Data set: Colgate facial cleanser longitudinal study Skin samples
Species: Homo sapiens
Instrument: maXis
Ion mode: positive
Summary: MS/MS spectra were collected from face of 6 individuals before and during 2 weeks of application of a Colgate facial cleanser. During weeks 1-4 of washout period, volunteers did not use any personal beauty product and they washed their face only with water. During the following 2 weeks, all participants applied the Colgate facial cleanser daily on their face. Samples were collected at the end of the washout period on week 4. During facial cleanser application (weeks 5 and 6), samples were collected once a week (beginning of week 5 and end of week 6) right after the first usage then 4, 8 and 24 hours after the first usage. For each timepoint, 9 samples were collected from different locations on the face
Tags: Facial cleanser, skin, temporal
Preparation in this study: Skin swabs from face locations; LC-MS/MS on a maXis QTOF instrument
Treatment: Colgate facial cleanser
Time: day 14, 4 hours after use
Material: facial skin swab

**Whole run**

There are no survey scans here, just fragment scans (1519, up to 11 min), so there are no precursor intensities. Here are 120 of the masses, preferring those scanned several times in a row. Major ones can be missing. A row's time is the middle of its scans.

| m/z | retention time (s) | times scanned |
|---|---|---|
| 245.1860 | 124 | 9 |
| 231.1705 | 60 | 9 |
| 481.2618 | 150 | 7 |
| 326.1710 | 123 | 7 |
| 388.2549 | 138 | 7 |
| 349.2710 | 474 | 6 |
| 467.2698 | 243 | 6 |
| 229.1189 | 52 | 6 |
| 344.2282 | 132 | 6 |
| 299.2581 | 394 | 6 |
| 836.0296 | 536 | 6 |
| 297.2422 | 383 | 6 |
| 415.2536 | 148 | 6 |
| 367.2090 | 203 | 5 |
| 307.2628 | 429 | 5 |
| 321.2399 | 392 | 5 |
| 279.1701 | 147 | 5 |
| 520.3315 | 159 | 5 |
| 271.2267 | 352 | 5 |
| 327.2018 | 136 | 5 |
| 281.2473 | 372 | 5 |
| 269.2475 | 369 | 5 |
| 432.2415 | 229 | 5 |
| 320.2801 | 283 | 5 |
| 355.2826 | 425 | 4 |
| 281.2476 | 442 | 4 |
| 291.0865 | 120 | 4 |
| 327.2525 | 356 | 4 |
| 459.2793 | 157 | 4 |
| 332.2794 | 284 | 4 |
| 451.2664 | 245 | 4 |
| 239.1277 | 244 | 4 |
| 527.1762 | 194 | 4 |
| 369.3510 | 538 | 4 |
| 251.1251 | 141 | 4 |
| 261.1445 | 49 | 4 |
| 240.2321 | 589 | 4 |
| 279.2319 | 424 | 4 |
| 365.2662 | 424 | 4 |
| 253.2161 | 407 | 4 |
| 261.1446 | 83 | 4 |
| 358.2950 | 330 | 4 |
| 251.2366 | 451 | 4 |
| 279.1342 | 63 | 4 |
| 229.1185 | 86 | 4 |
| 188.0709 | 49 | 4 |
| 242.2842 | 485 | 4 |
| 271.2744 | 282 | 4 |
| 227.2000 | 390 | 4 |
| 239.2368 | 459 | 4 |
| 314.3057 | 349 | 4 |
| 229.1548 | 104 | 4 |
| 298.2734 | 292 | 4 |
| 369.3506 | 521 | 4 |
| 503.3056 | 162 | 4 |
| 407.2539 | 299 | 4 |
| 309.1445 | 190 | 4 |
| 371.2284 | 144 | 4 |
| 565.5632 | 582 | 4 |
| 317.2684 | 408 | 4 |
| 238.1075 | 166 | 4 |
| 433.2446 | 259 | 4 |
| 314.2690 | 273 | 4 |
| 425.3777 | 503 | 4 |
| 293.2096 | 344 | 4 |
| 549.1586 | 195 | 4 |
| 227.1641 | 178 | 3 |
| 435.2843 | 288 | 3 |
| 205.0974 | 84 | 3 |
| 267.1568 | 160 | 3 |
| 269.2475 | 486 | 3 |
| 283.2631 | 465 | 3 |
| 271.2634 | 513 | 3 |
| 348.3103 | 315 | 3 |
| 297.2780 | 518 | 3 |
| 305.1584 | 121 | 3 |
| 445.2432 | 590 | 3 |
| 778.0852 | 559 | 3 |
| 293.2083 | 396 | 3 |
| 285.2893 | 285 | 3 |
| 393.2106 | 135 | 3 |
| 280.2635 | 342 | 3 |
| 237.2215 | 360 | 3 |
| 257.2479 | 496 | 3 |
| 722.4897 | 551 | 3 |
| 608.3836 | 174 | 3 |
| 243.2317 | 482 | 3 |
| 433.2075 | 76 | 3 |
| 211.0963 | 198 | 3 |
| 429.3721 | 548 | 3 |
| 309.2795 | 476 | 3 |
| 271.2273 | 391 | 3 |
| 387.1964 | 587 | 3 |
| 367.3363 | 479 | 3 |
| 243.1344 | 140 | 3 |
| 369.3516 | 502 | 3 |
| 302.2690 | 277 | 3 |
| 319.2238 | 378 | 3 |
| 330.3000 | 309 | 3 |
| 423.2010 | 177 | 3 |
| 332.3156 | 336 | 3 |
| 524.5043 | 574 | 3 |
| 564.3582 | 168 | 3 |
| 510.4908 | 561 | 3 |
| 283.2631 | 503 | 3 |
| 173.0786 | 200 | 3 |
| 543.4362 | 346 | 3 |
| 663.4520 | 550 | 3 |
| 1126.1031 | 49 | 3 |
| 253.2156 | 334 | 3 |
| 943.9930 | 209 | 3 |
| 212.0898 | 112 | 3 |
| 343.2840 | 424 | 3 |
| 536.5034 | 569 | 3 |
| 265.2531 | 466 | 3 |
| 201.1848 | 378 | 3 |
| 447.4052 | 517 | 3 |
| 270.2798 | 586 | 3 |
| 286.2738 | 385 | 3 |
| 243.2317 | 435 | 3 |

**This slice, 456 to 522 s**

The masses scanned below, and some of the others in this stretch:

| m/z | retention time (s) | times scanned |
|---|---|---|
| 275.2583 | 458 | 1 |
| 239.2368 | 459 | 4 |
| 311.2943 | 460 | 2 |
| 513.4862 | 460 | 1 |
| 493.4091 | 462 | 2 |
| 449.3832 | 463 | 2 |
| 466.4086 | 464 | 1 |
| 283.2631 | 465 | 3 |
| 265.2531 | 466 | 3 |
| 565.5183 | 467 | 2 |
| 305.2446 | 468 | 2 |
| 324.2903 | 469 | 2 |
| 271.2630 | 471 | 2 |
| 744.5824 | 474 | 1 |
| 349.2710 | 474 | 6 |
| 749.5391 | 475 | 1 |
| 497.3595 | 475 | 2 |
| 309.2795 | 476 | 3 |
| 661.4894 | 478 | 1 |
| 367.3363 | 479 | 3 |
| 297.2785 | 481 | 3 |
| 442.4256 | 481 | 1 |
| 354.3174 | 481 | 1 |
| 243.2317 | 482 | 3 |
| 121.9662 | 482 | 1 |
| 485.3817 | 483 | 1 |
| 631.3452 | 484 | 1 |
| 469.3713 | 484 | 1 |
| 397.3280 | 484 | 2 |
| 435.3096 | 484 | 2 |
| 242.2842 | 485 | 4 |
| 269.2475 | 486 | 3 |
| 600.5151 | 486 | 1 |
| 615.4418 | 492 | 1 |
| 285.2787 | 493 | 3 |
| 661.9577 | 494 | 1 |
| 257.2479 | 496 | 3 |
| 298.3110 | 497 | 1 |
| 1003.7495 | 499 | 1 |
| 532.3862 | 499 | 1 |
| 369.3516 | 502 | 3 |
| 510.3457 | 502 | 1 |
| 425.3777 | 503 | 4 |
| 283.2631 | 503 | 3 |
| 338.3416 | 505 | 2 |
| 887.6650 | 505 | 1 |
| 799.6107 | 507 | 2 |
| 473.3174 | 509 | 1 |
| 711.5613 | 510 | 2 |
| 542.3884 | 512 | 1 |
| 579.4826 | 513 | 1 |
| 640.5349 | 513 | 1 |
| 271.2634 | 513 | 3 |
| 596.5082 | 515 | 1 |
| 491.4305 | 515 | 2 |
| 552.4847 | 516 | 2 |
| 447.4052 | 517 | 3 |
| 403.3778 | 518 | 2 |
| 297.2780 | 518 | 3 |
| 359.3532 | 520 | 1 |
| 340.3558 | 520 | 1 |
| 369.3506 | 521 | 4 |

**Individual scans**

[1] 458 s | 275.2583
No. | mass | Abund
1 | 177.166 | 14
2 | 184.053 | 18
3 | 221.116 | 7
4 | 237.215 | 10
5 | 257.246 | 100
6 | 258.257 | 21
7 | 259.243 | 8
Composition C16H35O3+; not identified further. Possibly formed in the source. Estimated probability 0.94.
Annotated peaks:
257.246 C16H33O2+

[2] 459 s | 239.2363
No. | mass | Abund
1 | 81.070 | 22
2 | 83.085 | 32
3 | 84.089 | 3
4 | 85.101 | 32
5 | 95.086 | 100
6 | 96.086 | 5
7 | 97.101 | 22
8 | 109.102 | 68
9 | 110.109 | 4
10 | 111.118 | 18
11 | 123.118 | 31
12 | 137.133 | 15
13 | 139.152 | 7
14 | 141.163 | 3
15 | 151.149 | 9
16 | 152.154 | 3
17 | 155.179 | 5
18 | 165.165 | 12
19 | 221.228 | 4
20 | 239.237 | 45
Composition C16H31O+; not identified further. Possibly formed in the source. Estimated probability 1.00.
Annotated peaks:
239.237 C16H31O+ (precursor)
221.228 C16H29+
165.165 C12H21+
155.179 C11H23+
137.133 C10H17+
111.118 C8H15+
109.102 C8H13+
97.101 C7H13+
95.086 C7H11+
85.101 C6H13+
83.085 C6H11+
81.070 C6H9+

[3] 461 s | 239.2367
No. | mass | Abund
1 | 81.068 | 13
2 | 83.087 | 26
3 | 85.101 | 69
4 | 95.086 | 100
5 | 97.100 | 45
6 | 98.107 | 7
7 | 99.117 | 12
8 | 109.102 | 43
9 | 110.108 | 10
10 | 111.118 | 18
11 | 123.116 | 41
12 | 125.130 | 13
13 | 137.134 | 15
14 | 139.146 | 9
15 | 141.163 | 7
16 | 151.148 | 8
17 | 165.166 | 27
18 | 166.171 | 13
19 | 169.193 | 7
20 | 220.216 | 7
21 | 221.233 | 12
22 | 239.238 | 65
Composition C16H31O+; not identified further. Possibly formed in the source. Estimated probability 1.00.
Annotated peaks:
239.238 C16H31O+ (precursor)
151.148 C11H19+
141.163 C10H21+
123.116 C9H15+
109.102 C8H13+
99.117 C7H15+
97.100 C7H13+
95.086 C7H11+
85.101 C6H13+

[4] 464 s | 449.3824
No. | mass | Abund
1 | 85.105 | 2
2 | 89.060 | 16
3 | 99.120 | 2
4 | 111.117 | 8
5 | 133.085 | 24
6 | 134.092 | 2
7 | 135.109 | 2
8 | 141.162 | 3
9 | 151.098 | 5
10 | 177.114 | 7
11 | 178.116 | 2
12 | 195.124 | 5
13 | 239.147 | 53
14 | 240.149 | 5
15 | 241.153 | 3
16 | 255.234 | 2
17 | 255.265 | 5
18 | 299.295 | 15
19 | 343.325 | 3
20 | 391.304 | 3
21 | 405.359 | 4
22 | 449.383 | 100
Composition C25H53O6+; not identified further. Estimated probability 0.99.
Annotated peaks:
449.383 C25H53O6+ (precursor)
405.359 C23H49O5+
391.304 C21H43O6+
299.295 C19H39O2+
239.147 C10H23O6+
151.098 C6H15O4+
141.162 C10H21+
111.117 C8H15+

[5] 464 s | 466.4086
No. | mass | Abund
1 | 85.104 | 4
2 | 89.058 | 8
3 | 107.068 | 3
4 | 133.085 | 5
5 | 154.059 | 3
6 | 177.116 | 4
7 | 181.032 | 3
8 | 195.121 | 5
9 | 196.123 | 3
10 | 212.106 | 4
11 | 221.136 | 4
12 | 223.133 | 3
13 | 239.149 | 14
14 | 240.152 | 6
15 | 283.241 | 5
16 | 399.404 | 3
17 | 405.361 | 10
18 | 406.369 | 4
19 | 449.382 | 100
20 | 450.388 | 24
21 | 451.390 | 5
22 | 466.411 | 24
Tentatively CCCCCCCCCCCCCCCOCCOCCOCCOCCOCCO or a related isomer (C25H52O6, [M+NH4]+). Estimated probability 0.55.
Annotated peaks:
466.411 C25H56NO6+ (precursor)
449.382 C25H53O6+
239.149 C10H23O6+
195.121 C8H19O5+

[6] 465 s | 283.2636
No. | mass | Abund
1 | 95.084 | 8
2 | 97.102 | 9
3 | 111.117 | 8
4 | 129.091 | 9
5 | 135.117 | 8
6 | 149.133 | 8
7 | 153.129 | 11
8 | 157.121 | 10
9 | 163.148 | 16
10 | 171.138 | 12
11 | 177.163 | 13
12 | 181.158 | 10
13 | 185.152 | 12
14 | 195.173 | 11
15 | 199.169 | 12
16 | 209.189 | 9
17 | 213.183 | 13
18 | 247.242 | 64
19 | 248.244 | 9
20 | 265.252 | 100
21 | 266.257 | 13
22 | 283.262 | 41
Composition C18H35O2+; not identified further. Estimated probability 1.00.
Annotated peaks:
283.262 C18H35O2+ (precursor)
265.252 C18H33O+
247.242 C18H31+
209.189 C14H25O+
199.169 C12H23O2+
195.173 C13H23O+
185.152 C11H21O2+
181.158 C12H21O+
171.138 C10H19O2+
157.121 C9H17O2+
149.133 C11H17+
135.117 C10H15+
129.091 C7H13O2+
111.117 C8H15+
97.102 C7H13+
95.084 C7H11+

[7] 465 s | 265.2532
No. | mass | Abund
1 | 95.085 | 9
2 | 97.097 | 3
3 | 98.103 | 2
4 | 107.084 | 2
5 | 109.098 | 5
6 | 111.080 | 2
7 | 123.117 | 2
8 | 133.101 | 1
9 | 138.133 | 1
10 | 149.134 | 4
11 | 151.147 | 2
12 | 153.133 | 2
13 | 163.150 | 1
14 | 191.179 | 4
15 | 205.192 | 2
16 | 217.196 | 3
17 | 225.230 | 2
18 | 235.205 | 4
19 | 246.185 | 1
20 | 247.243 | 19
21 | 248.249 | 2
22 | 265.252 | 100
Composition C18H33O+; not identified further. Estimated probability 0.99.
Annotated peaks:
265.252 C18H33O+ (precursor)
247.243 C18H31+
235.205 C16H27O+
217.196 C16H25+
191.179 C14H23+
151.147 C11H19+
133.101 C10H13+
123.117 C9H15+
111.080 C7H11O+
107.084 C8H11+
95.085 C7H11+

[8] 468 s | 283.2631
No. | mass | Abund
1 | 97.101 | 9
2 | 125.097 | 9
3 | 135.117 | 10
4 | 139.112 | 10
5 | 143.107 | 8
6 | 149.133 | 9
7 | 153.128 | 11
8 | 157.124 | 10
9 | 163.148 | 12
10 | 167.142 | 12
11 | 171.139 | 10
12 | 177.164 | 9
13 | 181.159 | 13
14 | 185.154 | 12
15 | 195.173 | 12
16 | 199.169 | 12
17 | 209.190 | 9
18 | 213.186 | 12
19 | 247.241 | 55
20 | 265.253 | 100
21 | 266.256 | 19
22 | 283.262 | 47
Composition C18H35O2+; not identified further. Estimated probability 1.00.
Annotated peaks:
283.262 C18H35O2+ (precursor)
265.253 C18H33O+
247.241 C18H31+
213.186 C13H25O2+
209.190 C14H25O+
199.169 C12H23O2+
195.173 C13H23O+
185.154 C11H21O2+
181.159 C12H21O+
171.139 C10H19O2+
167.142 C11H19O+
153.128 C10H17O+
149.133 C11H17+
143.107 C8H15O2+
139.112 C9H15O+
135.117 C10H15+
125.097 C8H13O+
97.101 C7H13+

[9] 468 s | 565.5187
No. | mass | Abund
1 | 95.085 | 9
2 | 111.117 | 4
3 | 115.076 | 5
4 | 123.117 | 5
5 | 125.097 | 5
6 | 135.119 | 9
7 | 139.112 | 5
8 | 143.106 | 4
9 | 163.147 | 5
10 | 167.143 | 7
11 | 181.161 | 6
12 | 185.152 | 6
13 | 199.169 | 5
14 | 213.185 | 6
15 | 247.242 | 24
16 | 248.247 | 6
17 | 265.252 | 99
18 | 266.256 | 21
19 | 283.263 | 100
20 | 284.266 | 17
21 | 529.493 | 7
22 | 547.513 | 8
Composition C36H69O4+; not identified further. Estimated probability 1.00.
Annotated peaks:
529.493 C36H65O2+
283.263 C18H35O2+
265.252 C18H33O+
247.242 C18H31+
213.185 C13H25O2+
199.169 C12H23O2+
185.152 C11H21O2+
167.143 C11H19O+
163.147 C12H19+
143.106 C8H15O2+
139.112 C9H15O+
123.117 C9H15+
115.076 C6H11O2+
111.117 C8H15+
95.085 C7H11+

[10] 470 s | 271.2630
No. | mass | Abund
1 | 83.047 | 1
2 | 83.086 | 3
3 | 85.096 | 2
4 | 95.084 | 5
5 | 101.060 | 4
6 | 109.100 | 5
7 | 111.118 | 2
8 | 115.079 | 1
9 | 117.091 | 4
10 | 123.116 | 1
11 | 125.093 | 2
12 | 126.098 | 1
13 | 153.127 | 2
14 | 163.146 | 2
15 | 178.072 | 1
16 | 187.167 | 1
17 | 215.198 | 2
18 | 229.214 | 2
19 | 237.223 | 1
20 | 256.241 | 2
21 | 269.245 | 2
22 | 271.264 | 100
Composition C17H35O2+; not identified further. Estimated probability 0.99.
Possible structures for C17H34O2 [M+H]+ (probability):
Methyl hexadecanoate, CCCCCCCCCCCCCCCC(=O)OC (0.25)
other (0.75)
Annotated peaks:
271.264 C17H35O2+ (precursor)
237.223 C16H29O+
229.214 C14H29O2+
123.116 C9H15+
117.091 C6H13O2+
109.100 C8H13+
101.060 C5H9O2+
95.084 C7H11+
83.086 C6H11+

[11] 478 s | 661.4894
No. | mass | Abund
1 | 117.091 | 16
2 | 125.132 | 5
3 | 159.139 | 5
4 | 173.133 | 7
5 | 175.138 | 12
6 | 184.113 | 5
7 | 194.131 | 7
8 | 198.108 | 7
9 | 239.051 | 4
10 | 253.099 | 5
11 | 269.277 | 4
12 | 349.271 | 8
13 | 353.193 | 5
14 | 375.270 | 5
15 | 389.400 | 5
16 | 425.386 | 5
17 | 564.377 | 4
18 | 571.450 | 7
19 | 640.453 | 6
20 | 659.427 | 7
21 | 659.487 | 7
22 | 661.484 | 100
Small ions: 173.133 C13H17+, 125.132 C9H17+. No formula scored well. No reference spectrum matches.

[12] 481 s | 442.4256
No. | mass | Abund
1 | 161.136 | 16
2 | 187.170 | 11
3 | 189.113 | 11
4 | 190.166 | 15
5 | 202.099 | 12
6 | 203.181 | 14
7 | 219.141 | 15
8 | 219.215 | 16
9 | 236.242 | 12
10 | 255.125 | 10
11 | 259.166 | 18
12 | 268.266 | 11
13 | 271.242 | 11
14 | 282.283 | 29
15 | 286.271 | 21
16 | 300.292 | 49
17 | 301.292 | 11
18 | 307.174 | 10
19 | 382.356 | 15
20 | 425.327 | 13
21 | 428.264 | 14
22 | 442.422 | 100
Best ion formula, uncertain: C27H56NO3+.

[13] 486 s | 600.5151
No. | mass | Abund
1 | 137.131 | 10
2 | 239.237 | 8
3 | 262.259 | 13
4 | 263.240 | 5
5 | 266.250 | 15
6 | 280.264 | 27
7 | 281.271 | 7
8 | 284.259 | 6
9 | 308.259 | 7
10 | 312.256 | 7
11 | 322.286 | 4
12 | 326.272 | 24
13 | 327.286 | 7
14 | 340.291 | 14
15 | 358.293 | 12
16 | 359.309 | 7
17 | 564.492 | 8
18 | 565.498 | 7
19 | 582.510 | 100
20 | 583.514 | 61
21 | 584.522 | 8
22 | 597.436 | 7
Best ion formula, uncertain: C35H70NO6+. A better scan would help confirm this. Estimated probability 0.71.
Annotated peaks:
582.510 C35H68NO5+
358.293 C20H40NO4+
327.286 C20H39O3+
308.259 C19H34NO2+
284.259 C17H34NO2+
280.264 C18H34NO+
239.237 C16H31O+

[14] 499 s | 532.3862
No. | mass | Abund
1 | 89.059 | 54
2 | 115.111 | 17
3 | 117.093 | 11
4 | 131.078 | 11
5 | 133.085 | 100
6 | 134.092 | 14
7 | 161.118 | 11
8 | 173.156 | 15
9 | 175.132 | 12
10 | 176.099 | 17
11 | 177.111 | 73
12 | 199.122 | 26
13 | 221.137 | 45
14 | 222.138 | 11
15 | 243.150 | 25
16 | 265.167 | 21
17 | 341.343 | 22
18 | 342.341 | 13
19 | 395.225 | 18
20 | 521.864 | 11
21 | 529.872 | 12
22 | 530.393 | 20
Small ions: 89.059 C4H9O2+. Often a marker: 89.059 (polyethylene glycol unit); isomers are possible. No formula scored well. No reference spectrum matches.

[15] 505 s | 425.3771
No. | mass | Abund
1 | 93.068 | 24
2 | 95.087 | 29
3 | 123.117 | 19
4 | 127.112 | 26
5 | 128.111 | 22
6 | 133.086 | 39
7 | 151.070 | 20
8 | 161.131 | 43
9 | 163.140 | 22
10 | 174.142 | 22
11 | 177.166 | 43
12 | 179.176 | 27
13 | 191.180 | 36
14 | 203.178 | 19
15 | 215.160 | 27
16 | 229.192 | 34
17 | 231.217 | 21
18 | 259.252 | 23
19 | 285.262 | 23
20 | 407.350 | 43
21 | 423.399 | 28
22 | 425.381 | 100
Best ion formula, uncertain: C30H49O+. Some main peaks are unassigned, so the spectrum may be mixed.

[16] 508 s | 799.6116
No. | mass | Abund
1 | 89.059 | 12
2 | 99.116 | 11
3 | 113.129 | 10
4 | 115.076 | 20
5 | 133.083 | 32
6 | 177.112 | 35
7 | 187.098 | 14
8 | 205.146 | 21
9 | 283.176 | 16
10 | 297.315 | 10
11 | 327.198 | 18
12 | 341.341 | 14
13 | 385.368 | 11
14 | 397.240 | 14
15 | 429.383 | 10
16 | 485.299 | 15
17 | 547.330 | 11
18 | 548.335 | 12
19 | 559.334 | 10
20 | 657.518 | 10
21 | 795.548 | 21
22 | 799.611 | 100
Best ion formula, uncertain: C42H87O13+. Estimated probability 0.58.
Possible structures for C42H86O13 [M+H]+ (probability):
CCCCCCCCCCCCCCCCCCOCCOCCOCCOCCOCCOCCOCCOCCOCCOCCOCCOCCO (0.10)
CCCCCCCCCCCCOCC(C)OCC(C)OCC(C)OCC(C)OCC(C)OCC(C)OCCOCCOCCOCCOCCOCCO (0.03)
other (0.87)
Annotated peaks:
799.611 C42H87O13+ (precursor)
559.334 C25H51O13+
547.330 C24H51O13+
485.299 C22H45O11+
385.368 C24H49O3+
341.341 C22H45O2+
327.198 C14H31O8+
297.315 C20H41O+
283.176 C12H27O7+
177.112 C8H17O4+
115.076 C6H11O2+
99.116 C7H15+
89.059 C4H9O2+

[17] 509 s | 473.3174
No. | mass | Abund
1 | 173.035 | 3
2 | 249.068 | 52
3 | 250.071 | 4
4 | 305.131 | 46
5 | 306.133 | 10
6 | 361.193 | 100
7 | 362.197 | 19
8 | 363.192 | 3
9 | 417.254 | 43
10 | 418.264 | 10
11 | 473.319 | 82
C29H46O3P+; most likely C29H45O3P as [M+H]+. No structure assigned. Estimated probability 0.94.
Possible structures for C29H45O3P [M+H]+ (probability):
CC(C)(C)c1ccc(OP(C)(=O)Oc2ccc(C(C)(C)C)cc2C(C)(C)C)c(C(C)(C)C)c1 (0.25)
bis(2,4-ditert-butylphenyl) methyl phosphite, COP(Oc1ccc(C(C)(C)C)cc1C(C)(C)C)Oc1ccc(C(C)(C)C)cc1C(C)(C)C (0.14)
Cc1cc(C(C)(C)C)c(OP(O)Oc2ccc(C(C)(C)C)cc2C(C)(C)C)c(C(C)(C)C)c1 (0.11)
other (0.50)
Annotated peaks:
473.319 C29H46O3P+ (precursor)
417.254 C25H38O3P+
361.193 C21H30O3P+
305.131 C17H22O3P+

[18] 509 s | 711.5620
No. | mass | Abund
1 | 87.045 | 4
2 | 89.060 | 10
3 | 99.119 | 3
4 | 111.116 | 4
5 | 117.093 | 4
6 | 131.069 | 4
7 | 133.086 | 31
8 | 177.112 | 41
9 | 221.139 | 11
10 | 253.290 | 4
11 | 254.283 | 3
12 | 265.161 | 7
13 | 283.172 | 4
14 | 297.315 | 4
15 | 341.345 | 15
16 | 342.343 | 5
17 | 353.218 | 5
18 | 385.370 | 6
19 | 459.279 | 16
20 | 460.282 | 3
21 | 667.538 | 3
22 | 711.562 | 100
C38H79O11+; most likely C38H78O11 as [M+H]+. No structure assigned. Estimated probability 0.78.
Possible structures for C38H78O11 [M+H]+ (probability):
CCCCCCCCCCCCCCCCCCOCCOCCOCCOCCOCCOCCOCCOCCOCCOCCO (0.44)
other (0.56)
Annotated peaks:
711.562 C38H79O11+ (precursor)
667.538 C36H75O10+
459.279 C20H43O11+
353.218 C16H33O8+
297.315 C20H41O+
253.290 C18H37+
131.069 C6H11O3+
111.116 C8H15+

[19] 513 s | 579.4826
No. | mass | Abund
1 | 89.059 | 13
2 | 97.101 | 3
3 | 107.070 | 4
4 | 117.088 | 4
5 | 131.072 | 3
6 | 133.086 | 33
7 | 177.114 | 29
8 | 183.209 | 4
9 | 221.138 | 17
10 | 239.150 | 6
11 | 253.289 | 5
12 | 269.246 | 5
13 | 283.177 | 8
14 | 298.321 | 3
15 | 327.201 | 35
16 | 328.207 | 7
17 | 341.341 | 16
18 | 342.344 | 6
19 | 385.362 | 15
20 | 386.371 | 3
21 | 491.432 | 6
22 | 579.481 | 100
C32H67O8+; most likely C32H66O8 as [M+H]+. No structure assigned. Estimated probability 0.92. Likely class: Organooxygen compounds.
Possible structures for C32H66O8 [M+H]+ (probability):
CCCCCCCCCCCCCCCCCCOCCOCCOCCOCCOCCOCCOCCO (0.40)
other (0.60)
Annotated peaks:
579.481 C32H67O8+ (precursor)
491.432 C28H59O6+
341.341 C22H45O2+
327.201 C14H31O8+
283.177 C12H27O7+
269.246 C17H33O2+
253.289 C18H37+
239.150 C10H23O6+
107.070 C4H11O3+
97.101 C7H13+

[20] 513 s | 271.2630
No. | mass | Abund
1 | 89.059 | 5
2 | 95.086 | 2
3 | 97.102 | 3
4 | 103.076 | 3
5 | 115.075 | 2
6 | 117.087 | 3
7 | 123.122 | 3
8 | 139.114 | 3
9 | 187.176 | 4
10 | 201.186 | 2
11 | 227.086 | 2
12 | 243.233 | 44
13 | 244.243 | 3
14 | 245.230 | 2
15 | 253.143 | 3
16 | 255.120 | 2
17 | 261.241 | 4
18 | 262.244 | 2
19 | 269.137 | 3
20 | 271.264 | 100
C17H35O2+; most likely C17H34O2 as [M+H]+. No structure assigned. A better scan would help confirm this. Estimated probability 0.92.
Annotated peaks:
271.264 C17H35O2+ (precursor)
243.233 C15H31O2+
201.186 C12H25O2+
115.075 C6H11O2+
103.076 C5H11O2+
97.102 C7H13+
95.086 C7H11+

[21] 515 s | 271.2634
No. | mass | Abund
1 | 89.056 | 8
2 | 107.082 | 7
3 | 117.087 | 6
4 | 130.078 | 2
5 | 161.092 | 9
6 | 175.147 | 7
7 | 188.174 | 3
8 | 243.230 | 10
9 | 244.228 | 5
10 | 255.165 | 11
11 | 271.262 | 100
Best ion formula, uncertain: C17H35O2+.

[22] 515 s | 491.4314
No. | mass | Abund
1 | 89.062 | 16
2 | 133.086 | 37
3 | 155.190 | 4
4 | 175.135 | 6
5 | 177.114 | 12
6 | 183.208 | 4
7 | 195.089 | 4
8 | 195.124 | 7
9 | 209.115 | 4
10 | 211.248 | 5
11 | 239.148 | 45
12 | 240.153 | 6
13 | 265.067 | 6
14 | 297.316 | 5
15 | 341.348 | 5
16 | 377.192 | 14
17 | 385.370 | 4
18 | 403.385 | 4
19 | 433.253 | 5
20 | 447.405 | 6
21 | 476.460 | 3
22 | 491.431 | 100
C28H59O6+; most likely C28H58O6 as [M+H]+. No structure assigned. A better scan would help confirm this. Estimated probability 0.91.
Possible structures for C28H58O6 [M+H]+ (probability):
2-[2-[2-[2-(2-octadecoxyethoxy)ethoxy]ethoxy]ethoxy]ethanol, CCCCCCCCCCCCCCCCCCOCCOCCOCCOCCOCCO (0.42)
other (0.58)
Annotated peaks:
491.431 C28H59O6+ (precursor)
447.405 C26H55O5+
385.370 C24H49O3+
297.316 C20H41O+
239.148 C10H23O6+
195.124 C8H19O5+

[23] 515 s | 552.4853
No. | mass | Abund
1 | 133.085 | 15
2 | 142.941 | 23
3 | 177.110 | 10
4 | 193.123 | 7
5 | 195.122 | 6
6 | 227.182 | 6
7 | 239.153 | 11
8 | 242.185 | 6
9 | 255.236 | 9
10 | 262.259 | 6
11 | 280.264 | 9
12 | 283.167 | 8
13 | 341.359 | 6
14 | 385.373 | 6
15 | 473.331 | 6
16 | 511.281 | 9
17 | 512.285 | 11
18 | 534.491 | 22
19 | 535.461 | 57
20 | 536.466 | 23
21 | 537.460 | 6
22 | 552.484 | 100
Composition C30H66NO7+; not identified further. A better scan would help confirm this.

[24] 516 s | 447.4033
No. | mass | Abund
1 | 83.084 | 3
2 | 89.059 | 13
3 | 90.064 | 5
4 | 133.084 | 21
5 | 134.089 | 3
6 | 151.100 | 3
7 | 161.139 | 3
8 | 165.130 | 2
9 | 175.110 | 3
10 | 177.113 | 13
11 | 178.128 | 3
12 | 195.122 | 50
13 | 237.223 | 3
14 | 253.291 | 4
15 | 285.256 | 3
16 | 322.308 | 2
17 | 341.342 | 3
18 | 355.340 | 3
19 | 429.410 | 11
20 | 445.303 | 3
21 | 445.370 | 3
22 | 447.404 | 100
C26H55O5+; most likely C26H54O5 as [M+H]+. No structure assigned. Estimated probability 0.94. Likely class: Organooxygen compounds.
Possible structures for C26H54O5 [M+H]+ (probability):
2-[2-[2-(2-octadecoxyethoxy)ethoxy]ethoxy]ethanol, CCCCCCCCCCCCCCCCCCOCCOCCOCCOCCO (0.38)
1-[2-[2-[2-(2-octoxyethoxy)ethoxy]ethoxy]ethoxy]decane, CCCCCCCCCCOCCOCCOCCOCCOCCCCCCCC (0.06)
1-[2-[2-[2-(2-hexoxyethoxy)ethoxy]ethoxy]ethoxy]dodecane, CCCCCCCCCCCCOCCOCCOCCOCCOCCCCCC (0.05)
1-[2-[2-[2-(2-pentoxyethoxy)ethoxy]ethoxy]ethoxy]tridecane, CCCCCCCCCCCCCOCCOCCOCCOCCOCCCCC (0.04)
other (0.47)
Annotated peaks:
447.404 C26H55O5+ (precursor)
341.342 C22H45O2+
237.223 C16H29O+
195.122 C8H19O5+
83.084 C6H11+

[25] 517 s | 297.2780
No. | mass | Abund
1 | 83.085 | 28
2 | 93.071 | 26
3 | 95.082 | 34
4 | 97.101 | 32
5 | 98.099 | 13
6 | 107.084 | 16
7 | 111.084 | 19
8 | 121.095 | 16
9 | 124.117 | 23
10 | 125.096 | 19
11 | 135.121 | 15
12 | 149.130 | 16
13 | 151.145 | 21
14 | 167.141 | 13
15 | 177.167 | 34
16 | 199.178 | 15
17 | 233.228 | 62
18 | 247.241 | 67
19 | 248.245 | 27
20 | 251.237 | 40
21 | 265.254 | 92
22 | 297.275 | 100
Neutral losses: C2H6O to 251.237. Small ions: 97.101 C7H13+, 83.085 C6H11+. No formula scored well. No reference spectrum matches.

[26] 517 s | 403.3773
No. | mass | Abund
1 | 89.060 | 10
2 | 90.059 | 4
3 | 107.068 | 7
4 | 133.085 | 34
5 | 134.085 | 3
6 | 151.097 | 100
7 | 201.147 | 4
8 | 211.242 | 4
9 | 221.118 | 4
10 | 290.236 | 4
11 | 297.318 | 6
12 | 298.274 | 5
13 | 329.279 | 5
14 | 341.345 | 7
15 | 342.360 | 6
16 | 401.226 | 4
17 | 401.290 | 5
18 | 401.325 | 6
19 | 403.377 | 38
Tentatively 2-[2-(2-octadecoxyethoxy)ethoxy]ethanol, CCCCCCCCCCCCCCCCCCOCCOCCOCCO or a related isomer (C24H50O4, [M+H]+). A better scan would help confirm this. Estimated probability 0.64.
Annotated peaks:
403.377 C24H51O4+ (precursor)
201.147 C11H21O3+
151.097 C6H15O4+

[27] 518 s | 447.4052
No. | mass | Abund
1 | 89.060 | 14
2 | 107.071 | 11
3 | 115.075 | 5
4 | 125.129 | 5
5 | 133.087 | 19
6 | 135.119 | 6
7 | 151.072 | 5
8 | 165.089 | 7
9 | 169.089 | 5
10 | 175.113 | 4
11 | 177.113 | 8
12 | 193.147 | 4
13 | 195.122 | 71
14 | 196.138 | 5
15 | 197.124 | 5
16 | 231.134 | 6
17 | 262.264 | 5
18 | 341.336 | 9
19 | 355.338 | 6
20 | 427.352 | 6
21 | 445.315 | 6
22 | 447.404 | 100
C26H55O5+; most likely C26H54O5 as [M+H]+. No structure assigned. A better scan would help confirm this. Estimated probability 0.83.
Possible structures for C26H54O5 [M+H]+ (probability):
2-[2-[2-(2-octadecoxyethoxy)ethoxy]ethoxy]ethanol, CCCCCCCCCCCCCCCCCCOCCOCCOCCOCCO (0.31)
1-[2-[2-[2-(2-octoxyethoxy)ethoxy]ethoxy]ethoxy]decane, CCCCCCCCCCOCCOCCOCCOCCOCCCCCCCC (0.05)
1-[2-[2-[2-(2-hexoxyethoxy)ethoxy]ethoxy]ethoxy]dodecane, CCCCCCCCCCCCOCCOCCOCCOCCOCCCCCC (0.05)
1-[2-[2-[2-(2-pentoxyethoxy)ethoxy]ethoxy]ethoxy]tridecane, CCCCCCCCCCCCCOCCOCCOCCOCCOCCCCC (0.04)
other (0.55)
Annotated peaks:
447.404 C26H55O5+ (precursor)
195.122 C8H19O5+
115.075 C6H11O2+
107.071 C4H11O3+

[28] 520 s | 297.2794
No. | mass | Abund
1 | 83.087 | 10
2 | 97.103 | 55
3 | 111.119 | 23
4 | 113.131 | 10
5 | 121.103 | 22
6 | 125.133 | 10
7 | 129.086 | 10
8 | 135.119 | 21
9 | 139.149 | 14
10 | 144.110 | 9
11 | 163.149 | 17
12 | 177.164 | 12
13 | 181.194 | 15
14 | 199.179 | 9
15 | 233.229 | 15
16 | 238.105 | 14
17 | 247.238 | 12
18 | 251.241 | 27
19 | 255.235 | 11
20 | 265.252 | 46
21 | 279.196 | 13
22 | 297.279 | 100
Best ion formula, uncertain: C19H37O2+.

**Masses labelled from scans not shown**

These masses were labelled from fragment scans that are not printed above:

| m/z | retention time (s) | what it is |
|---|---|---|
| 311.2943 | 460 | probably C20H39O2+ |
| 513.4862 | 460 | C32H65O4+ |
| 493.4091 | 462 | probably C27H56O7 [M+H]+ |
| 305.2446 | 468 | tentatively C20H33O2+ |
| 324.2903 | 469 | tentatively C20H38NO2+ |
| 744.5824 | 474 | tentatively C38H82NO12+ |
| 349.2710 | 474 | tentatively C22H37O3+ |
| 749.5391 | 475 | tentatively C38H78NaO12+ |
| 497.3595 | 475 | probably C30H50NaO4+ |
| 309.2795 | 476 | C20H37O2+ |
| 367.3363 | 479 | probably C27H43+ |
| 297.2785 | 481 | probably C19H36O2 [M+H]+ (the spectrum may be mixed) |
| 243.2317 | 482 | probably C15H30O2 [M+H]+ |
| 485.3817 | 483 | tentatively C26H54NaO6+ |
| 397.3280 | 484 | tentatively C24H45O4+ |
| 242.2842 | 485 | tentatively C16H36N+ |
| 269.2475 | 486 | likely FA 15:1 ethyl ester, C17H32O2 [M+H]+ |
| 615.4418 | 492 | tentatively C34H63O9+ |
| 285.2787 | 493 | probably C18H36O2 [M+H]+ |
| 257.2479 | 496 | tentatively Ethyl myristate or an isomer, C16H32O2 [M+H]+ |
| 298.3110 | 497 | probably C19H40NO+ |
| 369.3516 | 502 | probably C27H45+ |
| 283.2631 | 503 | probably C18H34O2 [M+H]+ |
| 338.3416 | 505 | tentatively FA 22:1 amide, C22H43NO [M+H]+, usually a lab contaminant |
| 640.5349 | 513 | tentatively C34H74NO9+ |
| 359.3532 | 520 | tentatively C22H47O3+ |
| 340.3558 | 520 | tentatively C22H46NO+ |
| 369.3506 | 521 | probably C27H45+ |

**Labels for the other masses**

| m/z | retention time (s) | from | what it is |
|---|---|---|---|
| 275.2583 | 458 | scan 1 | C16H35O3+ |
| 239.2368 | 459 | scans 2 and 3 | C16H31O+ |
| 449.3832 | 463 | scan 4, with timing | probably [M+H]+ of the molecule that gives 466.4086 (tentatively CCCCCCCCCCCCCCCOCCOCCOCCOCCOCCO or an isomer), usually a lab contaminant |
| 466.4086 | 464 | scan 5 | tentatively CCCCCCCCCCCCCCCOCCOCCOCCOCCOCCO or an isomer, C25H52O6 [M+NH4]+, usually a lab contaminant |
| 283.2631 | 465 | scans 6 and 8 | C18H35O2+ |
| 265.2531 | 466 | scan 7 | C18H33O+ |
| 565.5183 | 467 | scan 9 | C36H69O4+ |
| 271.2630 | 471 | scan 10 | C17H35O2+ |
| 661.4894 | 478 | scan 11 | no label |
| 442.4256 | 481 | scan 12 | tentatively C27H56NO3+ |
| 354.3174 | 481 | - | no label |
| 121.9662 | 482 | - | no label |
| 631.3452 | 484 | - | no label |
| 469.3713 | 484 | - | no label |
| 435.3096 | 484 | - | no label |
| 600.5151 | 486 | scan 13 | tentatively C35H70NO6+ |
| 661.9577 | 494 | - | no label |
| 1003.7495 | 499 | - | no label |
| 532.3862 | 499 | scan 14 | no label |
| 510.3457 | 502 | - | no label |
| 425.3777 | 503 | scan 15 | tentatively C30H49O+ (the spectrum may be mixed) |
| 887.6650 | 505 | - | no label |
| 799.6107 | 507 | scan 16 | tentatively C42H87O13+ |
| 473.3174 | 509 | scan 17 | probably C29H45O3P [M+H]+ |
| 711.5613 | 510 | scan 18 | probably C38H78O11 [M+H]+ |
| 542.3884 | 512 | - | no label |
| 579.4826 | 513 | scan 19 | probably C32H66O8 [M+H]+ |
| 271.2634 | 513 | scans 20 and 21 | probably C17H34O2 [M+H]+ |
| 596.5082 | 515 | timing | probably [M+NH4]+ of the molecule that gives 579.4826 (C32H66O8) |
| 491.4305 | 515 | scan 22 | probably C28H58O6 [M+H]+ |
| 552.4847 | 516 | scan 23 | probably C30H66NO7+ |
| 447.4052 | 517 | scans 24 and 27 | probably C26H54O5 [M+H]+ |
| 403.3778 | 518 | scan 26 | tentatively 2-[2-(2-octadecoxyethoxy)ethoxy]ethanol or an isomer, C24H50O4 [M+H]+, usually a lab contaminant |
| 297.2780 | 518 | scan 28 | tentatively C19H37O2+ |

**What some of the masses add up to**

- At 464 s, 2 masses probably come from one molecule, tentatively CCCCCCCCCCCCCCCOCCOCCOCCOCCOCCO or an isomer (C25H52O6), usually a lab contaminant: 466.4086 [M+NH4]+ and 449.3832 [M+H]+.
- At 513 s, 2 masses probably come from one molecule, C32H66O8: 579.4826 [M+H]+ and 596.5082 [M+NH4]+.